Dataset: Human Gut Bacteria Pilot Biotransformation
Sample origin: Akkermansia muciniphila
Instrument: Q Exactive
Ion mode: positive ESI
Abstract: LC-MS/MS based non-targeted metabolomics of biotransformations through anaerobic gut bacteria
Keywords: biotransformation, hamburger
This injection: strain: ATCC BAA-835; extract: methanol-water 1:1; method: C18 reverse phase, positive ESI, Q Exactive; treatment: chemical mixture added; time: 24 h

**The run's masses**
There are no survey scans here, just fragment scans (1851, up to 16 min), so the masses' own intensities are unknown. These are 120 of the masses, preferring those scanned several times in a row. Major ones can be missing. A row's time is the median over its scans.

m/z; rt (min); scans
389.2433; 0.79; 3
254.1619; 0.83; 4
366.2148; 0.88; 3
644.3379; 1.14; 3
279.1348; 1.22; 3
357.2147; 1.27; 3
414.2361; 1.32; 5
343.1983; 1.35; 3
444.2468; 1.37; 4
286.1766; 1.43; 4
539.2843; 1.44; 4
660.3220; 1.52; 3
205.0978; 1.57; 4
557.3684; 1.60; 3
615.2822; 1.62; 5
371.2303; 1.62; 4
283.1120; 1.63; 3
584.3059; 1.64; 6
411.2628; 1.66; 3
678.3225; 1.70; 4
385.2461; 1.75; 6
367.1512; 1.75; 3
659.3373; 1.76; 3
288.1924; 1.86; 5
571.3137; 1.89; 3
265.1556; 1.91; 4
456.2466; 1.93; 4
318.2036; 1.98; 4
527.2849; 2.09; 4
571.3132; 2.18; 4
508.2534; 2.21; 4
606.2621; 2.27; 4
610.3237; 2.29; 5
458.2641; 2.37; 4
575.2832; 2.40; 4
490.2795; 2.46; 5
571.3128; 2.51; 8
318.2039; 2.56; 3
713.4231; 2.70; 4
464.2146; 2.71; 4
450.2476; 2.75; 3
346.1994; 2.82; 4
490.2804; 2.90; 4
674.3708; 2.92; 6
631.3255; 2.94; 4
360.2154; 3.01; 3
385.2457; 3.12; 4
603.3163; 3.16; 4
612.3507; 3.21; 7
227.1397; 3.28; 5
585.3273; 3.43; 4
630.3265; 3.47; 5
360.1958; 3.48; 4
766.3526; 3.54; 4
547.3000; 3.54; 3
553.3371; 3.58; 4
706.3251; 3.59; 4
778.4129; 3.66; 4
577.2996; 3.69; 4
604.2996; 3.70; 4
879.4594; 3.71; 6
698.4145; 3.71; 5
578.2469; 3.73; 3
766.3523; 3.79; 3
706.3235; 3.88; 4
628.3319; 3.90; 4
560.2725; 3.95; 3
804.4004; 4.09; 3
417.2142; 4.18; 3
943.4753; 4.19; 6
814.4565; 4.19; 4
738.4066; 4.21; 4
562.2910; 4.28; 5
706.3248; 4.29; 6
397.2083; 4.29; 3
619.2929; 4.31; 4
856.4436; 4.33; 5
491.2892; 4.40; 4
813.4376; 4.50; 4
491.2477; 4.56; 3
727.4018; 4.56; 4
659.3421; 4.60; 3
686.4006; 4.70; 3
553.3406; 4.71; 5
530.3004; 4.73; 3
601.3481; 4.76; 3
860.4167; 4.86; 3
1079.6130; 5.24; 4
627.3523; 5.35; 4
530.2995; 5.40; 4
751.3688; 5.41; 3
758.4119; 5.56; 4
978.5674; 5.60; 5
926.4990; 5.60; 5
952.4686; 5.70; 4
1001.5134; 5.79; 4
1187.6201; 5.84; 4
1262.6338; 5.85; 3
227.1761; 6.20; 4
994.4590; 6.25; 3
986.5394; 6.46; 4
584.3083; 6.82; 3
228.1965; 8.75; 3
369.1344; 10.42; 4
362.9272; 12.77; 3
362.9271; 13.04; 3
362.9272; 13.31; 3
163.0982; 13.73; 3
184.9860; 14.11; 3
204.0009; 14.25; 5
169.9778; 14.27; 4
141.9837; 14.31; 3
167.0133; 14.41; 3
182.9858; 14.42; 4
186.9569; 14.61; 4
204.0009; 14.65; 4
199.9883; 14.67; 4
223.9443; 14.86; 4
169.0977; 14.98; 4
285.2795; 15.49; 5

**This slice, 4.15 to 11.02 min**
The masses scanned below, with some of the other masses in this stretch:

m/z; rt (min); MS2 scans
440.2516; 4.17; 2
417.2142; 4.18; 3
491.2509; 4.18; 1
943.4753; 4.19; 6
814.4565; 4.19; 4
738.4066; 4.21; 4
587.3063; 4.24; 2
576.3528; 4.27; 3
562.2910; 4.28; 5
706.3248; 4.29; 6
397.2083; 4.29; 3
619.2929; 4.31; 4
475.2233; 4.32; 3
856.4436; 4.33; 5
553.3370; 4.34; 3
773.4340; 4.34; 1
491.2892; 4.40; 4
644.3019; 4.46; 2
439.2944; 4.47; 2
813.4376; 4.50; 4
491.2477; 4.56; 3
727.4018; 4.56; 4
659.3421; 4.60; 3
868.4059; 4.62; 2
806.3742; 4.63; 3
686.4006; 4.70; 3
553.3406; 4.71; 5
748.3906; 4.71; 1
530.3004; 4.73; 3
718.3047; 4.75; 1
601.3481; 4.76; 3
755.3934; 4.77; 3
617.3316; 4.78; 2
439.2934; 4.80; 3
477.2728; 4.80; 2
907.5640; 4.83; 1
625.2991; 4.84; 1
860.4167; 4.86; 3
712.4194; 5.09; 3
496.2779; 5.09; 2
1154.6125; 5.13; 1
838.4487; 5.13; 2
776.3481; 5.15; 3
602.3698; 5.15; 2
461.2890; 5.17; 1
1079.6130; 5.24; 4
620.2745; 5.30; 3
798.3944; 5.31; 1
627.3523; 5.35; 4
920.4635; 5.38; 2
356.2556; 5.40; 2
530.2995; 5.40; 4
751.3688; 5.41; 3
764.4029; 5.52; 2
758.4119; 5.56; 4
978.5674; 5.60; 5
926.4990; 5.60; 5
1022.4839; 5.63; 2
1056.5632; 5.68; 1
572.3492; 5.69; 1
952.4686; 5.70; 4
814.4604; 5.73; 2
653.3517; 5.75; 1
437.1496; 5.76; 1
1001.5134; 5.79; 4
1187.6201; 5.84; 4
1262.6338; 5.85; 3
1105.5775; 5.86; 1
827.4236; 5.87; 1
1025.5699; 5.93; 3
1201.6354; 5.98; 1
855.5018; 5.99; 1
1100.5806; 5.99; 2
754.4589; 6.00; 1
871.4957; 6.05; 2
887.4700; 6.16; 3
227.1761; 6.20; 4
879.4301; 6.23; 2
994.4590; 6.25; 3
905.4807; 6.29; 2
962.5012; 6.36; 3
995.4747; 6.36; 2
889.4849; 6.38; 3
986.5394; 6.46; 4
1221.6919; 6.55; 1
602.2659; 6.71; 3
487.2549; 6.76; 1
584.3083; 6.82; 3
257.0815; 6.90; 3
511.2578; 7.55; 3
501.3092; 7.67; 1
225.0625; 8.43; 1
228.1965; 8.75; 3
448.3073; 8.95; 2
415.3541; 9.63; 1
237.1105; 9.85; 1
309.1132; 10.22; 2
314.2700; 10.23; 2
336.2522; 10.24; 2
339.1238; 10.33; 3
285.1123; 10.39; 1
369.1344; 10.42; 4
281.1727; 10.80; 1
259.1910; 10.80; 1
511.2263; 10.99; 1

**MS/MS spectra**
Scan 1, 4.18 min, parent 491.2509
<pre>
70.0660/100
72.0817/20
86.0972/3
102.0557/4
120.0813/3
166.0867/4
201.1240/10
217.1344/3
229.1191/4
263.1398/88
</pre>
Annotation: Ion formula C24H35N4O7+; adduct and structure open. A better scan would help confirm this. Estimated probability 0.94.
Peak assignments:
263.1398: C14H19N2O3+
229.1191: C10H17N2O4+
201.1240: C9H17N2O3+
72.0817: C4H10N+
70.0660: C4H8N+

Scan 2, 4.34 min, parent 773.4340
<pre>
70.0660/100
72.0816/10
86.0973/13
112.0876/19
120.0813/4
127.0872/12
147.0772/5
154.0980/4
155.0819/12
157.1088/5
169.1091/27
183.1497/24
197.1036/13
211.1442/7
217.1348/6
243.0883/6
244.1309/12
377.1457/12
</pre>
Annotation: Best ion formula, uncertain: C36H57N10O9+. Estimated probability 0.53.
Peak assignments:
243.0883: C12H11N4O2+
217.1348: C13H17N2O+
211.1442: C11H19N2O2+
183.1497: C10H19N2O+
169.1091: C7H13N4O+
157.1088: C6H13N4O+
155.0819: C7H11N2O2+
154.0980: C7H12N3O+
147.0772: C5H11N2O3+
127.0872: C6H11N2O+
120.0813: C8H10N+
112.0876: C5H10N3+
86.0973: C5H12N+
72.0816: C4H10N+
70.0660: C4H8N+

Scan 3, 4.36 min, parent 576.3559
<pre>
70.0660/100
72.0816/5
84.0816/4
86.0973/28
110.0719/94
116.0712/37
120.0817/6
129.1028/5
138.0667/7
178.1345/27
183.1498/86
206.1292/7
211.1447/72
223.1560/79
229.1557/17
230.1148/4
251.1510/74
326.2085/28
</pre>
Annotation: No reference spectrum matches. Formula: undetermined. Fragments with one fitting formula: 138.0667 C6H8N3O+, 129.1028 C6H13N2O+, 120.0817 C8H10N+, 116.0712 C5H10NO2+, 110.0719 C5H8N3+, 86.0973 C5H12N+, 72.0816 C4H10N+.

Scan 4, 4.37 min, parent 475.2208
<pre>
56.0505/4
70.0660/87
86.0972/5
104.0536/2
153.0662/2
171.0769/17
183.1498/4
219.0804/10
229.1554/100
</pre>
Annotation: Best ion formula, uncertain: C23H31N4O7+. This ion alone may not settle the call. Estimated probability 0.76.
Peak assignments:
229.1554: C11H21N2O3+
219.0804: C16H11O+
183.1498: C10H19N2O+
171.0769: C7H11N2O3+
86.0972: C5H12N+
70.0660: C4H8N+
56.0505: C3H6N+

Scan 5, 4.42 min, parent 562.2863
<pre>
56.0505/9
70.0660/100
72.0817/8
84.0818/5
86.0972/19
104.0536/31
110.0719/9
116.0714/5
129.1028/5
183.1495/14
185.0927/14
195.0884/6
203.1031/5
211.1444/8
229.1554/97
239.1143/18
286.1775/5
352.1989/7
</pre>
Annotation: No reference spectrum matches. Formula: undetermined. Fragments with one fitting formula: 129.1028 C6H13N2O+, 116.0714 C5H10NO2+, 110.0719 C5H8N3+, 86.0972 C5H12N+.

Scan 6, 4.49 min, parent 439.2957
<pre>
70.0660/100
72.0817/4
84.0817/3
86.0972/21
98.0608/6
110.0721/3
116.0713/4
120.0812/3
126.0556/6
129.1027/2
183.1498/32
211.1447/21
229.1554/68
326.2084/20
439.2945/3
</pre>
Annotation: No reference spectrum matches. Formula: undetermined. Fragments with one fitting formula: 126.0556 C6H8NO2+, 98.0608 C5H8NO+, 86.0972 C5H12N+.

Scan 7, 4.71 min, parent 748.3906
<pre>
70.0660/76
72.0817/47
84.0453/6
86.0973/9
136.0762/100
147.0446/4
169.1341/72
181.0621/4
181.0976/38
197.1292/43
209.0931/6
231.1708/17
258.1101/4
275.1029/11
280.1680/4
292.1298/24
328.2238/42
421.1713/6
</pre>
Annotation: Tentatively CC(C)CC(NC(=O)C(NC(=O)C1CCCN1C(=O)C(CCC(=O)O)NC(=O)C(CCC(N)=O)NC(=O)C(N)Cc1ccc(O)cc1)C(C)C)C(=O)O or a related isomer (C35H53N7O11, [M+H]+). Estimated probability 0.54.
Peak assignments:
421.1713: C18H29O11+
328.2238: C16H30N3O4+
292.1298: C14H18N3O4+
275.1029: C14H15N2O4+
231.1708: C11H23N2O3+
209.0931: C10H13N2O3+
197.1292: C10H17N2O2+
181.0976: C9H13N2O2+
181.0621: C8H9N2O3+
169.1341: C9H17N2O+
147.0446: C9H7O2+
136.0762: C8H10NO+
86.0973: C5H12N+
84.0453: C4H6NO+
72.0817: C4H10N+
70.0660: C4H8N+

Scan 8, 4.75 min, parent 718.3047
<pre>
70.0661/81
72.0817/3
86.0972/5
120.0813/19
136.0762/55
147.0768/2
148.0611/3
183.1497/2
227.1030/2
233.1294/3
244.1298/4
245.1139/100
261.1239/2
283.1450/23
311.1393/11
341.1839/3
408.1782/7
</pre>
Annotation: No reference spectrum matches. Formula: undetermined. Fragments with one fitting formula: 136.0762 C8H10NO+, 120.0813 C8H10N+, 86.0972 C5H12N+.

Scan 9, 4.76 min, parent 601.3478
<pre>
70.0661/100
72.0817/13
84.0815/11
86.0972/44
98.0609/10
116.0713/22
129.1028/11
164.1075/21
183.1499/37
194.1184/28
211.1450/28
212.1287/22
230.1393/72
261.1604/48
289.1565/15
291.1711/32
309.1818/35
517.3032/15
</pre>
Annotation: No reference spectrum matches. Formula: undetermined. Fragments with one fitting formula: 164.1075 C10H14NO+, 129.1028 C6H13N2O+, 116.0713 C5H10NO2+, 98.0609 C5H8NO+, 86.0972 C5H12N+, 84.0815 C5H10N+.

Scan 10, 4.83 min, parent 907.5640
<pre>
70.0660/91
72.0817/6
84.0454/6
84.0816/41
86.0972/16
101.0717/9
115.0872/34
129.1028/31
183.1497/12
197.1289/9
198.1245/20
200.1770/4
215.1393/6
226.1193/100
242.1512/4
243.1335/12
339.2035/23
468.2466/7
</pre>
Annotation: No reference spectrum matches. Formula: undetermined. Fragments with one fitting formula: 129.1028 C6H13N2O+, 115.0872 C5H11N2O+, 101.0717 C4H9N2O+, 86.0972 C5H12N+, 84.0816 C5H10N+.

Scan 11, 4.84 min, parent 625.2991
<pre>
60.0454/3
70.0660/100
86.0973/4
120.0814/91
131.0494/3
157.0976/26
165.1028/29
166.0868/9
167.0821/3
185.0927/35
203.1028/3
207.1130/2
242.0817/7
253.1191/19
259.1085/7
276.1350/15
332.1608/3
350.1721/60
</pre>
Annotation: Tentatively NC(=O)CCC(NC(=O)C(N)Cc1ccccc1)C(=O)N1CCCC1C(=O)NC(CO)C(=O)NC(Cc1ccccc1)C(=O)O or a related isomer (C31H40N6O8, [M+H]+). Estimated probability 0.62.
Peak assignments:
350.1721: C17H24N3O5+
276.1350: C14H18N3O3+
259.1085: C14H15N2O3+
253.1191: C12H17N2O4+
242.0817: C14H12NO3+
185.0927: C8H13N2O3+
166.0868: C9H12NO2+
165.1028: C9H13N2O+
157.0976: C7H13N2O2+
120.0814: C8H10N+
86.0973: C5H12N+
70.0660: C4H8N+

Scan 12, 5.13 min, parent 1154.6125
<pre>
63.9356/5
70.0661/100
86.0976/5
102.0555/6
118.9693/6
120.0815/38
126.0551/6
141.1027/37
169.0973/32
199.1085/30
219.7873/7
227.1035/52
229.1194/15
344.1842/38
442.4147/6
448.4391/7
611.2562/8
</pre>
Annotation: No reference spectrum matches. Formula: undetermined. Fragments with one fitting formula: 141.1027 C7H13N2O+, 126.0551 C6H8NO2+, 120.0815 C8H10N+, 102.0555 C4H8NO2+.

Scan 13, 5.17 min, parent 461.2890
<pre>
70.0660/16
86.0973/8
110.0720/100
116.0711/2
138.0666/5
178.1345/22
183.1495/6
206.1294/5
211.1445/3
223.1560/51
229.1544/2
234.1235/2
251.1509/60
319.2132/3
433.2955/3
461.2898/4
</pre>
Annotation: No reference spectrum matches. Formula: undetermined. Fragments with one fitting formula: 138.0666 C6H8N3O+, 110.0720 C5H8N3+.

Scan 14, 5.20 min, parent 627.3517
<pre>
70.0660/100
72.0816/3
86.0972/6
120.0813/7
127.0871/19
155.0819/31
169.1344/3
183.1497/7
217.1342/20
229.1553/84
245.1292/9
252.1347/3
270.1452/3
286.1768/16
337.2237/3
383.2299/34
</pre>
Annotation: Likely Isoleucine, L-prolyl-phenylalanyl-prolylglycyl-prolyl-, CCC(C)C(NC(=O)C1CCCN1C(=O)CNC(=O)C1CCCN1C(=O)C(Cc1ccccc1)NC(=O)C1CCCN1)C(=O)O or a close isomer (C32H46N6O7, [M+H]+). Estimated probability 0.74. Class: Polypeptides.
Peak assignments:
383.2299: C18H31N4O5+
286.1768: C13H24N3O4+
245.1292: C14H17N2O2+
229.1553: C11H21N2O3+
217.1342: C13H17N2O+
183.1497: C10H19N2O+
155.0819: C7H11N2O2+
127.0871: C6H11N2O+
120.0813: C8H10N+
86.0972: C5H12N+
70.0660: C4H8N+

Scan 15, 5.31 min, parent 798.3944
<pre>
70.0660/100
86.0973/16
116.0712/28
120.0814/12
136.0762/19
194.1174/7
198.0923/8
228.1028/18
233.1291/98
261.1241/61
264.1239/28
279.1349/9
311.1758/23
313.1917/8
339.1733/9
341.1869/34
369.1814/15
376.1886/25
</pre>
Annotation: Best ion formula, uncertain: C40H56N5O12+. Estimated probability 0.78.
Peak assignments:
376.1886: C19H26N3O5+
369.1814: C21H25N2O4+
341.1869: C20H25N2O3+
313.1917: C19H25N2O2+
311.1758: C19H23N2O2+
279.1349: C14H19N2O4+
264.1239: C14H18NO4+
261.1241: C14H17N2O3+
233.1291: C13H17N2O2+
228.1028: C14H14NO2+
198.0923: C13H12NO+
194.1174: C11H16NO2+
136.0762: C8H10NO+
120.0814: C8H10N+
116.0712: C5H10NO2+
86.0973: C5H12N+
70.0660: C4H8N+

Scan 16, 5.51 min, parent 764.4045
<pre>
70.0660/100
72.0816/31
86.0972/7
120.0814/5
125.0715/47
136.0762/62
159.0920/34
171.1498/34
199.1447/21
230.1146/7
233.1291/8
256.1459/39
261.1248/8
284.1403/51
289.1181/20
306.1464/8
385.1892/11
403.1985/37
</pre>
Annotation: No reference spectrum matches. Formula: undetermined. Fragments with one fitting formula: 171.1498 C9H19N2O+, 159.0920 C10H11N2+, 136.0762 C8H10NO+, 125.0715 C6H9N2O+, 120.0814 C8H10N+, 86.0972 C5H12N+.

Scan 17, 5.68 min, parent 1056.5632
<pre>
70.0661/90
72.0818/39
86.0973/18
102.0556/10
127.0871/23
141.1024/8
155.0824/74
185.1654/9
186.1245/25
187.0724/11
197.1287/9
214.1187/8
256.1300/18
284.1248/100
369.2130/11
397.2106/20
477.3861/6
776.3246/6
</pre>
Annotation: Best ion formula, uncertain: C46H78N11O17+. Estimated probability 0.60.
Peak assignments:
477.3861: C32H49N2O+
284.1248: C12H18N3O5+
256.1300: C11H18N3O4+
214.1187: C9H16N3O3+
197.1287: C10H17N2O2+
186.1245: C8H16N3O2+
185.1654: C10H21N2O+
155.0824: C7H11N2O2+
141.1024: C7H13N2O+
127.0871: C6H11N2O+
102.0556: C4H8NO2+
86.0973: C5H12N+
72.0818: C4H10N+
70.0661: C4H8N+

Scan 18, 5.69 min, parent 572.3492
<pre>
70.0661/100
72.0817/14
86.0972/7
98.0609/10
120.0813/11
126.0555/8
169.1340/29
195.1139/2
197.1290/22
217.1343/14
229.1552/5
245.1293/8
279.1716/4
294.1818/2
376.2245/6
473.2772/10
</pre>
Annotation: Tentatively CC(C)CC(NC(=O)C(Cc1ccccc1)NC(=O)C1CCCN1C(=O)C1CCCN1C(=O)C(N)C(C)C)C(=O)O or a related isomer (C30H45N5O6, [M+H]+). Estimated probability 0.60. Class: Polypeptides.
Peak assignments:
473.2772: C25H37N4O5+ loss of C5H9NO
376.2245: C20H30N3O4+ loss of C10H16N2O2
279.1716: C15H23N2O3+
245.1293: C14H17N2O2+
229.1552: C11H21N2O3+
217.1343: C13H17N2O+
197.1290: C10H17N2O2+
169.1340: C9H17N2O+
126.0555: C6H8NO2+
120.0813: C8H10N+
98.0609: C5H8NO+
86.0972: C5H12N+
72.0817: C4H10N+
70.0661: C4H8N+

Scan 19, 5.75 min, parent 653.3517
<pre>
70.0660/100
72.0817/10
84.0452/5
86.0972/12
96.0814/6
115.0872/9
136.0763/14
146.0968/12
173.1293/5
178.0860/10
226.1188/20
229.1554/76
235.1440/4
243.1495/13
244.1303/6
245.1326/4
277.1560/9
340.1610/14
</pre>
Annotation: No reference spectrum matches. Formula: undetermined. Fragments with one fitting formula: 146.0968 C10H12N+, 136.0763 C8H10NO+, 115.0872 C5H11N2O+, 96.0814 C6H10N+, 86.0972 C5H12N+.

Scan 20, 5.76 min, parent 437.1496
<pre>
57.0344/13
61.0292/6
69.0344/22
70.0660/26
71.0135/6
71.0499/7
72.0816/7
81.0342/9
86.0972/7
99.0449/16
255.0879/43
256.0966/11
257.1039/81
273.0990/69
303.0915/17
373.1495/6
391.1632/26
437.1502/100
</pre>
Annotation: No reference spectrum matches. Formula: undetermined. Fragments with one fitting formula: 99.0449 C5H7O2+, 86.0972 C5H12N+, 81.0342 C5H5O+, 71.0499 C4H7O+, 71.0135 C3H3O2+.

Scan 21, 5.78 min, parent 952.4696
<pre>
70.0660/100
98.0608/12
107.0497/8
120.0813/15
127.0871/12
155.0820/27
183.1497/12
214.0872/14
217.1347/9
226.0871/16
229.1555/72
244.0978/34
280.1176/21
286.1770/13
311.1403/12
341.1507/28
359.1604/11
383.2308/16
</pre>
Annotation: Likely formula C47H65N7O14 ([M+H]+, ion C47H66N7O14+). Estimated probability 0.70.
Peak assignments:
383.2308: C18H31N4O5+
341.1507: C19H21N2O4+
311.1403: C18H19N2O3+
286.1770: C13H24N3O4+
280.1176: C12H16N4O4+•
244.0978: C14H14NO3+
229.1555: C11H21N2O3+
226.0871: C14H12NO2+
217.1347: C13H17N2O+
214.0872: C13H12NO2+
183.1497: C10H19N2O+
155.0820: C7H11N2O2+
127.0871: C6H11N2O+
120.0813: C8H10N+
107.0497: C7H7O+
98.0608: C5H8NO+
70.0660: C4H8N+

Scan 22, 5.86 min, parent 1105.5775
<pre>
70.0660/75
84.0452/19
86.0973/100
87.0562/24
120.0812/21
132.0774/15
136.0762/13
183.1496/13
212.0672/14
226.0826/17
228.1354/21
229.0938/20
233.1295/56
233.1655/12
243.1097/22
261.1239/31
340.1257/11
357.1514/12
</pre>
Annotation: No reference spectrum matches. Formula: undetermined. Fragments with one fitting formula: 136.0762 C8H10NO+, 120.0812 C8H10N+, 87.0562 C3H7N2O+, 86.0973 C5H12N+, 84.0452 C4H6NO+.

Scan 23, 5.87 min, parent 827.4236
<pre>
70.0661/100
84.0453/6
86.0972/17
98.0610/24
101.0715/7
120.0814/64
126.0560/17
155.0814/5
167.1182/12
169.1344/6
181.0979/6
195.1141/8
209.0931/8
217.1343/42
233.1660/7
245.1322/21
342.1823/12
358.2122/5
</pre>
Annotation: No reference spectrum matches. Formula: undetermined. Fragments with one fitting formula: 169.1344 C9H17N2O+, 167.1182 C9H15N2O+, 126.0560 C6H8NO2+, 120.0814 C8H10N+, 101.0715 C4H9N2O+, 86.0972 C5H12N+.

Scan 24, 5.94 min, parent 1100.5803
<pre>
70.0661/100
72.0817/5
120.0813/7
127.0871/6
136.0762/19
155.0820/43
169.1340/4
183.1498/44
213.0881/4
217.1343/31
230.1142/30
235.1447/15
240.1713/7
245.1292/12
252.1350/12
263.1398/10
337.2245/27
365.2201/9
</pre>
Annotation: Tentatively CCC(C)C(NC(=O)C1CCCN1C(=O)CNC(=O)C1CCCN1C(=O)C(Cc1ccccc1)NC(=O)C1CCCN1C(=O)C(Cc1ccc(O)cc1)NC(=O)C(N)C(C)C)C(=O)N1CCCC1C(=O)NC(CC(N)=O)C(=O)O or a related isomer (C55H77N11O13, [M+H]+). Estimated probability 0.56. Class: Carboxylic acids and derivatives.
Peak assignments:
337.2245: C17H29N4O3+
263.1398: C14H19N2O3+
252.1350: C12H18N3O3+
245.1292: C14H17N2O2+
240.1713: C12H22N3O2+
235.1447: C13H19N2O2+
230.1142: C9H16N3O4+
217.1343: C13H17N2O+
183.1498: C10H19N2O+
155.0820: C7H11N2O2+
136.0762: C8H10NO+
127.0871: C6H11N2O+
120.0813: C8H10N+
72.0817: C4H10N+
70.0661: C4H8N+

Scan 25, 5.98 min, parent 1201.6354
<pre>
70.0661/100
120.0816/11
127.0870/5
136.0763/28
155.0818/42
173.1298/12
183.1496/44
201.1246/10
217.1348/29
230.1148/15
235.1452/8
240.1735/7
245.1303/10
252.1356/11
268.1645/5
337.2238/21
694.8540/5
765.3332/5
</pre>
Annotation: Tentatively CCC(C)C(NC(=O)C1CCCN1C(=O)CNC(=O)C1CCCN1C(=O)C(Cc1ccccc1)NC(=O)C1CCCN1C(=O)C(N)Cc1ccc(O)cc1)C(=O)N1CCCC1C(=O)NC(CC(N)=O)C(=O)NC(CO)C(=O)NC(CC(C)C)C(=O)O or a related isomer (C59H84N12O15, [M+H]+). Estimated probability 0.52.
Peak assignments:
268.1645: C9H18N9O+
252.1356: C12H18N3O3+
245.1303: C14H17N2O2+
235.1452: C13H19N2O2+
217.1348: C13H17N2O+
201.1246: C9H17N2O3+
183.1496: C10H19N2O+
173.1298: C8H17N2O2+
155.0818: C7H11N2O2+
136.0763: C8H10NO+
127.0870: C6H11N2O+
120.0816: C8H10N+
70.0661: C4H8N+

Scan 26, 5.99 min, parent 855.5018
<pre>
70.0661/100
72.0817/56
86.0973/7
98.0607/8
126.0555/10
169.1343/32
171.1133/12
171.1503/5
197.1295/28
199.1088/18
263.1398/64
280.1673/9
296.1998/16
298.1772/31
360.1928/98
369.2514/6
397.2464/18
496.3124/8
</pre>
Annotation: Tentatively CC(C)C(NC(=O)C(NC(=O)C1CCCN1C(=O)C(N)C(C)O)C(C)C)C(=O)NC(C(=O)N1CCCC1C(=O)N1CCCC1C(=O)NC(Cc1ccccc1)C(=O)O)C(C)C or a related isomer (C43H66N8O10, [M+H]+). Estimated probability 0.51. Class: Polypeptides.
Peak assignments:
360.1928: C19H26N3O4+
298.1772: C14H24N3O4+
280.1673: C14H22N3O3+
263.1398: C14H19N2O3+
199.1088: C9H15N2O3+
197.1295: C10H17N2O2+
171.1503: C9H19N2O+
171.1133: C8H15N2O2+
169.1343: C9H17N2O+
126.0555: C6H8NO2+
98.0607: C5H8NO+
86.0973: C5H12N+
72.0817: C4H10N+
70.0661: C4H8N+

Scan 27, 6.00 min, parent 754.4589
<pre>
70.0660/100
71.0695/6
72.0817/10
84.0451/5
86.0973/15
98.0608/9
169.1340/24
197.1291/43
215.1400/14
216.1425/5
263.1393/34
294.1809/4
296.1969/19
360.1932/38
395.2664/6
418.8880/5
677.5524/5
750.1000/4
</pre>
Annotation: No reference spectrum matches. Formula: undetermined. Fragments with one fitting formula: 169.1340 C9H17N2O+, 98.0608 C5H8NO+, 86.0973 C5H12N+.

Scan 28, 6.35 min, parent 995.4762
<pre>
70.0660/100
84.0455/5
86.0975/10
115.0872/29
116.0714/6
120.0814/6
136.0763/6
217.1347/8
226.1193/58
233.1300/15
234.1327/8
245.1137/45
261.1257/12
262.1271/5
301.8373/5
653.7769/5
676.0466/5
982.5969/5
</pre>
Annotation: Best ion formula, uncertain: C47H65N10O14+. What was isolated is the M+2 isotope of that ion. Estimated probability 0.56.

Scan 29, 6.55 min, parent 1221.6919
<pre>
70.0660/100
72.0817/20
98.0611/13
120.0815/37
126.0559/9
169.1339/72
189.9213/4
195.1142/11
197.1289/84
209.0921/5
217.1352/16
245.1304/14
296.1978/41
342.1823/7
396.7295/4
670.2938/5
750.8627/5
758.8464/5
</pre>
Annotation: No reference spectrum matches. Formula: undetermined. Fragments with one fitting formula: 169.1339 C9H17N2O+, 126.0559 C6H8NO2+, 120.0815 C8H10N+.

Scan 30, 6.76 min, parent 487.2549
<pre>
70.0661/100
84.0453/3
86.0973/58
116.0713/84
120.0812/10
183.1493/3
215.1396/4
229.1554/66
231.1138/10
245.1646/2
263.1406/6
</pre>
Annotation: Best ion formula, uncertain: C25H35N4O6+. Estimated probability 0.66.
Peak assignments:
263.1406: C14H19N2O3+
231.1138: C13H15N2O2+
229.1554: C11H21N2O3+
120.0812: C8H10N+
116.0713: C5H10NO2+
86.0973: C5H12N+
70.0661: C4H8N+
Chance of each structure for C25H34N4O6 [M+H]+:
CC(C)CC(NC(=O)C(Cc1ccccc1)NC(=O)C1CCC(=O)N1)C(=O)N1CCCC1C(=O)O (in silico) (0.14)
something else (0.86)

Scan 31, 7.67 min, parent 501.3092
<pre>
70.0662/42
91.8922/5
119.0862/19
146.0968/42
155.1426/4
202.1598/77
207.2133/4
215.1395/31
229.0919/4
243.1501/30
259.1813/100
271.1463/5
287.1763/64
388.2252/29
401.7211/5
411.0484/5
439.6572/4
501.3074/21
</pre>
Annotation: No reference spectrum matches. Ranked ion formulas (unconfirmed): C27H41N4O5+, score 0.14. Fragments with one fitting formula: 146.0968 C10H12N+, 119.0862 C9H11+.

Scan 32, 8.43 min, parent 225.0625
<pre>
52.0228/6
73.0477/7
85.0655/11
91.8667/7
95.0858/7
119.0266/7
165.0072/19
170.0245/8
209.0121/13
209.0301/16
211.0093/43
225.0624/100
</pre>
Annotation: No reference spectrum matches. Formula: undetermined. Fragments with one fitting formula: 85.0655 C5H9O+.

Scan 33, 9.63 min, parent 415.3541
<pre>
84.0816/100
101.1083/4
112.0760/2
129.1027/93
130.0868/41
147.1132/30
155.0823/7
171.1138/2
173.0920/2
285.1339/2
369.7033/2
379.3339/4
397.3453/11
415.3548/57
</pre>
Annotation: Tentatively CCCCCCCCCCCCCCC(O)CC(=O)NC(CCCCN)C(=O)O or a related isomer (C23H46N2O4, [M+H]+). Estimated probability 0.55. Class: Carboxylic acids and derivatives.
Peak assignments:
415.3548: C23H47N2O4+ precursor
397.3453: C23H45N2O3+ loss of H2O
379.3339: C23H43N2O2+ loss of 2 H2O
155.0823: C7H11N2O2+
147.1132: C6H15N2O2+
130.0868: C6H12NO2+
129.1027: C6H13N2O+
84.0816: C5H10N+

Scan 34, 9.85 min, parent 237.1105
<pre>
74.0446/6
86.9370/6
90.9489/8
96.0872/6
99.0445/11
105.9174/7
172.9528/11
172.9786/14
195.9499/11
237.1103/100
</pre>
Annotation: Likely inorganic or metal-containing ion. A better scan would help confirm this. Estimated probability 0.78.

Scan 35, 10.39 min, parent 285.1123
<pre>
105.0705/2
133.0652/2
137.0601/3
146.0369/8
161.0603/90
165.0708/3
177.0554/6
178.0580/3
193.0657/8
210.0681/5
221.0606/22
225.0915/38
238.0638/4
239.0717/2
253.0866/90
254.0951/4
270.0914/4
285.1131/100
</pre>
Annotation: [M+H-H2O]+ of C17H18O5; best candidate, uncertain: guaiacyl chalcone, COc1cc(C=CC(O)c2ccc(O)c(OC)c2)ccc1O. Estimated probability 0.54.
Peak assignments:
285.1131: C17H17O4+ precursor
253.0866: C16H13O3+ loss of CH4O
225.0915: C15H13O2+ loss of C2H4O2
221.0606: C15H9O2+
193.0657: C14H9O+ loss of C3H8O3
177.0554: C10H9O3+ loss of C7H8O
161.0603: C10H9O2+ loss of C7H8O2
Chance of each structure:
guaiacyl chalcone, COc1cc(C=CC(O)c2ccc(O)c(OC)c2)ccc1O as [M+H-H2O]+ (0.54)
COc1cc(C=C=Cc2ccc(O)c(OC)c2)ccc1O as [M+H]+ (0.04)
something else (0.42)

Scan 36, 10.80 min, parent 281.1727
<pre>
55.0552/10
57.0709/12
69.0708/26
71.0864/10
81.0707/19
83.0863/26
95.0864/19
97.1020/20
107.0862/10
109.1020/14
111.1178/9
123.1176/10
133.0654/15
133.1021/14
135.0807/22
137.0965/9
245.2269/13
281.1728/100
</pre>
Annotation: Best ion formula, uncertain: C14H26NaO4+. Estimated probability 0.76.
Peak assignments:
281.1728: C14H26NaO4+ precursor
137.0965: C9H13O+
135.0807: C9H11O+
133.1021: C10H13+
133.0654: C9H9O+
123.1176: C9H15+ loss of C5H11NaO4
111.1178: C8H15+ loss of C6H11NaO4
109.1020: C8H13+ loss of C6H13NaO4
107.0862: C8H11+
97.1020: C7H13+ loss of C7H13NaO4
95.0864: C7H11+ loss of C7H15NaO4
83.0863: C6H11+ loss of C8H15NaO4
81.0707: C6H9+
71.0864: C5H11+
69.0708: C5H9+
57.0709: C4H9+
55.0552: C4H7+

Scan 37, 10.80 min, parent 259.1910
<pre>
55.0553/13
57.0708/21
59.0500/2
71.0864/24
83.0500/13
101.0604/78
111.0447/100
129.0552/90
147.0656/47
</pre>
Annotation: Likely Mono(2-ethylhexyl) adipate, CCCCC(CC)COC(=O)CCCCC(=O)O or a close isomer (C14H26O4, [M+H]+). Estimated probability 0.83.
Peak assignments:
147.0656: C6H11O4+ loss of C8H16
129.0552: C6H9O3+ loss of C8H18O
111.0447: C6H7O2+
101.0604: C5H9O2+ loss of C9H18O2
83.0500: C5H7O+ loss of C9H20O3
71.0864: C5H11+ loss of C9H16O4
57.0708: C4H9+
55.0553: C4H7+
Chance of each structure for C14H26O4 [M+H]+:
Mono(2-ethylhexyl) adipate, CCCCC(CC)COC(=O)CCCCC(=O)O (0.40)
Diisobutyl adipate, CC(C)COC(=O)CCCCC(=O)OCC(C)C (0.04)
something else (0.56)

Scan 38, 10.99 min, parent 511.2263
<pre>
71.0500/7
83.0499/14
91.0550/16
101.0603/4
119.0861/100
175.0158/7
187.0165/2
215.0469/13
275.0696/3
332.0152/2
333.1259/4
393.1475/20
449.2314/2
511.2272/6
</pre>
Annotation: Best ion formula, uncertain: C29H36O6P+. Estimated probability 0.78.
Peak assignments:
511.2272: C29H36O6P+ precursor
393.1475: C20H26O6P+ loss of C9H10
215.0469: C9H12O4P+
175.0158: C6H8O4P+
119.0861: C9H11+
91.0550: C7H7+
83.0499: C5H7O+
71.0500: C4H7O+
Chance of each structure for C29H35O6P [M+H]+:
CC(C)(c1ccccc1)c1ccc(OP2(=O)OCC(CO)(CO)CO2)c(C(C)(C)c2ccccc2)c1 (in silico) (0.10)
something else (0.90)

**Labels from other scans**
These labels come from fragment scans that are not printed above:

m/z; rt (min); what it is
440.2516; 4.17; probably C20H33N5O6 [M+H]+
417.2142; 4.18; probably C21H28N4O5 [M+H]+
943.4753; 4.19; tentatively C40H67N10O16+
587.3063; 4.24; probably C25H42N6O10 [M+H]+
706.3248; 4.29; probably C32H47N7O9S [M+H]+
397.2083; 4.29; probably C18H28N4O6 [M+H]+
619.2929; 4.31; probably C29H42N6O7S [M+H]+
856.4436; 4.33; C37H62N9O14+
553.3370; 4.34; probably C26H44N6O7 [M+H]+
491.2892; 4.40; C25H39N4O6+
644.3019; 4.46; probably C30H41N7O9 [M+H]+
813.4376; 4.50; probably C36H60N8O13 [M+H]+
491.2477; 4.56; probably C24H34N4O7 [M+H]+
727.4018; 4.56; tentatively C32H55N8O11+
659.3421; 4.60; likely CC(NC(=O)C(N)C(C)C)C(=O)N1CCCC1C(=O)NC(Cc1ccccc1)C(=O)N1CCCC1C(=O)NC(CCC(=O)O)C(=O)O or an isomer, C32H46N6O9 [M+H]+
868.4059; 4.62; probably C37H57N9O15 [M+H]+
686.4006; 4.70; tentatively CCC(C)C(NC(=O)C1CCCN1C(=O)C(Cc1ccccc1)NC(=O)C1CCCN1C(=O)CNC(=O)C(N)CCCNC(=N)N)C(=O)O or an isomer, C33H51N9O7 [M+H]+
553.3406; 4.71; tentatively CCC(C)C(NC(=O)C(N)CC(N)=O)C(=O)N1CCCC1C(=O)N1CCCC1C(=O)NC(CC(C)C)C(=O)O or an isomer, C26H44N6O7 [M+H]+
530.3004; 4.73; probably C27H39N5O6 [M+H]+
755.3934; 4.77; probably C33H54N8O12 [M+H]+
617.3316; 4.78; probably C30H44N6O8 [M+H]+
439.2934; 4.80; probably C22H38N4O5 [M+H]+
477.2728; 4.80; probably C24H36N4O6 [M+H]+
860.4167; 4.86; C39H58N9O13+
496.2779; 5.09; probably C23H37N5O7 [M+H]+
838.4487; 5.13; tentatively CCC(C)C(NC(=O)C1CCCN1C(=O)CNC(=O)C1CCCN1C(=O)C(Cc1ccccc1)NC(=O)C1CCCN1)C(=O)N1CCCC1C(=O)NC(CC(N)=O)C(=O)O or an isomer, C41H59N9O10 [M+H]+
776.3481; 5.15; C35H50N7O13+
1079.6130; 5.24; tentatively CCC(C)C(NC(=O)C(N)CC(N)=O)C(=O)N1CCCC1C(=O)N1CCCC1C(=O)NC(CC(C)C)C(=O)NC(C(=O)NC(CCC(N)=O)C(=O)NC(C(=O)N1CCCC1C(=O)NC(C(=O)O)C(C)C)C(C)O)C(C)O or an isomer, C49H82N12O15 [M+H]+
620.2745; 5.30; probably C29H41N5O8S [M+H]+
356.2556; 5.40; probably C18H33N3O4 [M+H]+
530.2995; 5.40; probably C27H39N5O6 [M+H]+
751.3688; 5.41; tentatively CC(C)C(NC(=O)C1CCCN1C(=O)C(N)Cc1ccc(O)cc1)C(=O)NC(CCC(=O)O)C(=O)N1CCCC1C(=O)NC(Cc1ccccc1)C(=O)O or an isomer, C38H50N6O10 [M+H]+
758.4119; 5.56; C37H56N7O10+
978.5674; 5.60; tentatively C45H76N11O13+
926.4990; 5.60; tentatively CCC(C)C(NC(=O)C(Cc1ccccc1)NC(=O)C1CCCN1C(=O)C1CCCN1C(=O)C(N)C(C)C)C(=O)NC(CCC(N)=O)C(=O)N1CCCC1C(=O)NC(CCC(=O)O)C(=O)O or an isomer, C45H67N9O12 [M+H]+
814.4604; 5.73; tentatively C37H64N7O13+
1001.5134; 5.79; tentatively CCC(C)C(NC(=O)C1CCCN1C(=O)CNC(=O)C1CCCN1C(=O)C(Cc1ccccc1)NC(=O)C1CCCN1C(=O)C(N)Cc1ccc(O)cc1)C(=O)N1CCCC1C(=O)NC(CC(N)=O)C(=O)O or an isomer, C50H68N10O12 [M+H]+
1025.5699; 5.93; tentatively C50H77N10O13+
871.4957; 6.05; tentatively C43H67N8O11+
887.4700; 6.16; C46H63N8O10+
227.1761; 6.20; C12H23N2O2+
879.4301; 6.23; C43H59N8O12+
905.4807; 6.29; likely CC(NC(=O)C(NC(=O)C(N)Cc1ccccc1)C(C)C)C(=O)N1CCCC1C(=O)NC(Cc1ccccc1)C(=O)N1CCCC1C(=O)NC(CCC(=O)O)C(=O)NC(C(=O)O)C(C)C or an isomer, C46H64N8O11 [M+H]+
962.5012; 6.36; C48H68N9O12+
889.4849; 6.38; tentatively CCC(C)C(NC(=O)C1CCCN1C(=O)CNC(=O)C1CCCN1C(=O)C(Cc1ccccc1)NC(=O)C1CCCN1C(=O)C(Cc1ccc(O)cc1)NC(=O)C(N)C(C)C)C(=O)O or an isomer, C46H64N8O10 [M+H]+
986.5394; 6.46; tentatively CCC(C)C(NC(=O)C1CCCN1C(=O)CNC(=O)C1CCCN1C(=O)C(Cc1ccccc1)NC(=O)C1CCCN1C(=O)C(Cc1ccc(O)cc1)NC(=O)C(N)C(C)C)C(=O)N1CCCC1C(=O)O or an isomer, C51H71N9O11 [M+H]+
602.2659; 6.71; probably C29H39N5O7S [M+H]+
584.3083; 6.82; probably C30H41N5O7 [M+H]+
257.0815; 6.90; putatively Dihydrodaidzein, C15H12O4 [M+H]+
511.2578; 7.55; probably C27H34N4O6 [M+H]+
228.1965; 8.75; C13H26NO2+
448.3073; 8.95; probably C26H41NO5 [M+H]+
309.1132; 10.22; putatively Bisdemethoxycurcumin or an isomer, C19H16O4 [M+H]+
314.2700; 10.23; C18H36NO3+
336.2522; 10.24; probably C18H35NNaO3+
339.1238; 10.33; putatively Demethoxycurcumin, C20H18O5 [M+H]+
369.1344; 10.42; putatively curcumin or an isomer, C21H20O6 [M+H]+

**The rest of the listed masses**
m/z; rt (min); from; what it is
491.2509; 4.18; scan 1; probably C24H35N4O7+
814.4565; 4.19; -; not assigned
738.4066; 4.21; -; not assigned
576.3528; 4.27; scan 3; not assigned
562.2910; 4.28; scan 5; not assigned
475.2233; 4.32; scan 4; tentatively C23H31N4O7+
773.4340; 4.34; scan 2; tentatively C36H57N10O9+
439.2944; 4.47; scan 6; not assigned
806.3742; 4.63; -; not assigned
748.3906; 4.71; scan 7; tentatively CC(C)CC(NC(=O)C(NC(=O)C1CCCN1C(=O)C(CCC(=O)O)NC(=O)C(CCC(N)=O)NC(=O)C(N)Cc1ccc(O)cc1)C(C)C)C(=O)O or an isomer, C35H53N7O11 [M+H]+
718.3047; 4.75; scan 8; not assigned
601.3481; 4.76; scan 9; not assigned
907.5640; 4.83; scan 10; not assigned
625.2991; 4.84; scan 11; tentatively NC(=O)CCC(NC(=O)C(N)Cc1ccccc1)C(=O)N1CCCC1C(=O)NC(CO)C(=O)NC(Cc1ccccc1)C(=O)O or an isomer, C31H40N6O8 [M+H]+
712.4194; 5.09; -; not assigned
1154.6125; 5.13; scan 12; not assigned
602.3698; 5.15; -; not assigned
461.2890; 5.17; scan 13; not assigned
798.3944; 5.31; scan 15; tentatively C40H56N5O12+
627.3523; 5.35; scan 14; likely Isoleucine, L-prolyl-phenylalanyl-prolylglycyl-prolyl- or an isomer, C32H46N6O7 [M+H]+
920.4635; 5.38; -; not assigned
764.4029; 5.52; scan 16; not assigned
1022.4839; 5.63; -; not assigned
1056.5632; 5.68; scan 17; tentatively C46H78N11O17+
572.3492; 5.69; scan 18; tentatively CC(C)CC(NC(=O)C(Cc1ccccc1)NC(=O)C1CCCN1C(=O)C1CCCN1C(=O)C(N)C(C)C)C(=O)O or an isomer, C30H45N5O6 [M+H]+
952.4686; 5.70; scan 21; probably C47H65N7O14 [M+H]+
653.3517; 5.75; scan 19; not assigned
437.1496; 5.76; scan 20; not assigned
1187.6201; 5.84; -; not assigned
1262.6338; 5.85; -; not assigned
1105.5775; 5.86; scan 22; not assigned
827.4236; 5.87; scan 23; not assigned
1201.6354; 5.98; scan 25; tentatively CCC(C)C(NC(=O)C1CCCN1C(=O)CNC(=O)C1CCCN1C(=O)C(Cc1ccccc1)NC(=O)C1CCCN1C(=O)C(N)Cc1ccc(O)cc1)C(=O)N1CCCC1C(=O)NC(CC(N)=O)C(=O)NC(CO)C(=O)NC(CC(C)C)C(=O)O or an isomer, C59H84N12O15 [M+H]+
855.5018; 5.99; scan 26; tentatively CC(C)C(NC(=O)C(NC(=O)C1CCCN1C(=O)C(N)C(C)O)C(C)C)C(=O)NC(C(=O)N1CCCC1C(=O)N1CCCC1C(=O)NC(Cc1ccccc1)C(=O)O)C(C)C or an isomer, C43H66N8O10 [M+H]+
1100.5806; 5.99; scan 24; tentatively CCC(C)C(NC(=O)C1CCCN1C(=O)CNC(=O)C1CCCN1C(=O)C(Cc1ccccc1)NC(=O)C1CCCN1C(=O)C(Cc1ccc(O)cc1)NC(=O)C(N)C(C)C)C(=O)N1CCCC1C(=O)NC(CC(N)=O)C(=O)O or an isomer, C55H77N11O13 [M+H]+
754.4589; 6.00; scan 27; not assigned
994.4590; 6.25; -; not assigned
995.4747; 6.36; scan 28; perhaps an isotope peak of C47H65N10O14+
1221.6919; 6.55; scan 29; not assigned
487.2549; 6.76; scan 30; tentatively C25H35N4O6+
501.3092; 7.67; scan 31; not assigned
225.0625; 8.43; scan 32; not assigned
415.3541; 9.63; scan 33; tentatively CCCCCCCCCCCCCCC(O)CC(=O)NC(CCCCN)C(=O)O or an isomer, C23H46N2O4 [M+H]+
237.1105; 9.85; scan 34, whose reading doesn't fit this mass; not assigned
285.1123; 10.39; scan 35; tentatively guaiacyl chalcone, C17H18O5 [M+H-H2O]+
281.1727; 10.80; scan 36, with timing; probably [M+Na]+ of the molecule that gives 259.1910 (likely Mono(2-ethylhexyl) adipate or an isomer), usually a lab contaminant
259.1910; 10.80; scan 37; likely Mono(2-ethylhexyl) adipate or an isomer, C14H26O4 [M+H]+, usually a lab contaminant
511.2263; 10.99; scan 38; tentatively C29H36O6P+

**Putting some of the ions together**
- At 10.80 min, 2 masses probably come from one molecule, likely Mono(2-ethylhexyl) adipate or an isomer (C14H26O4), usually a lab contaminant: 259.1910 [M+H]+ and 281.1727 [M+Na]+.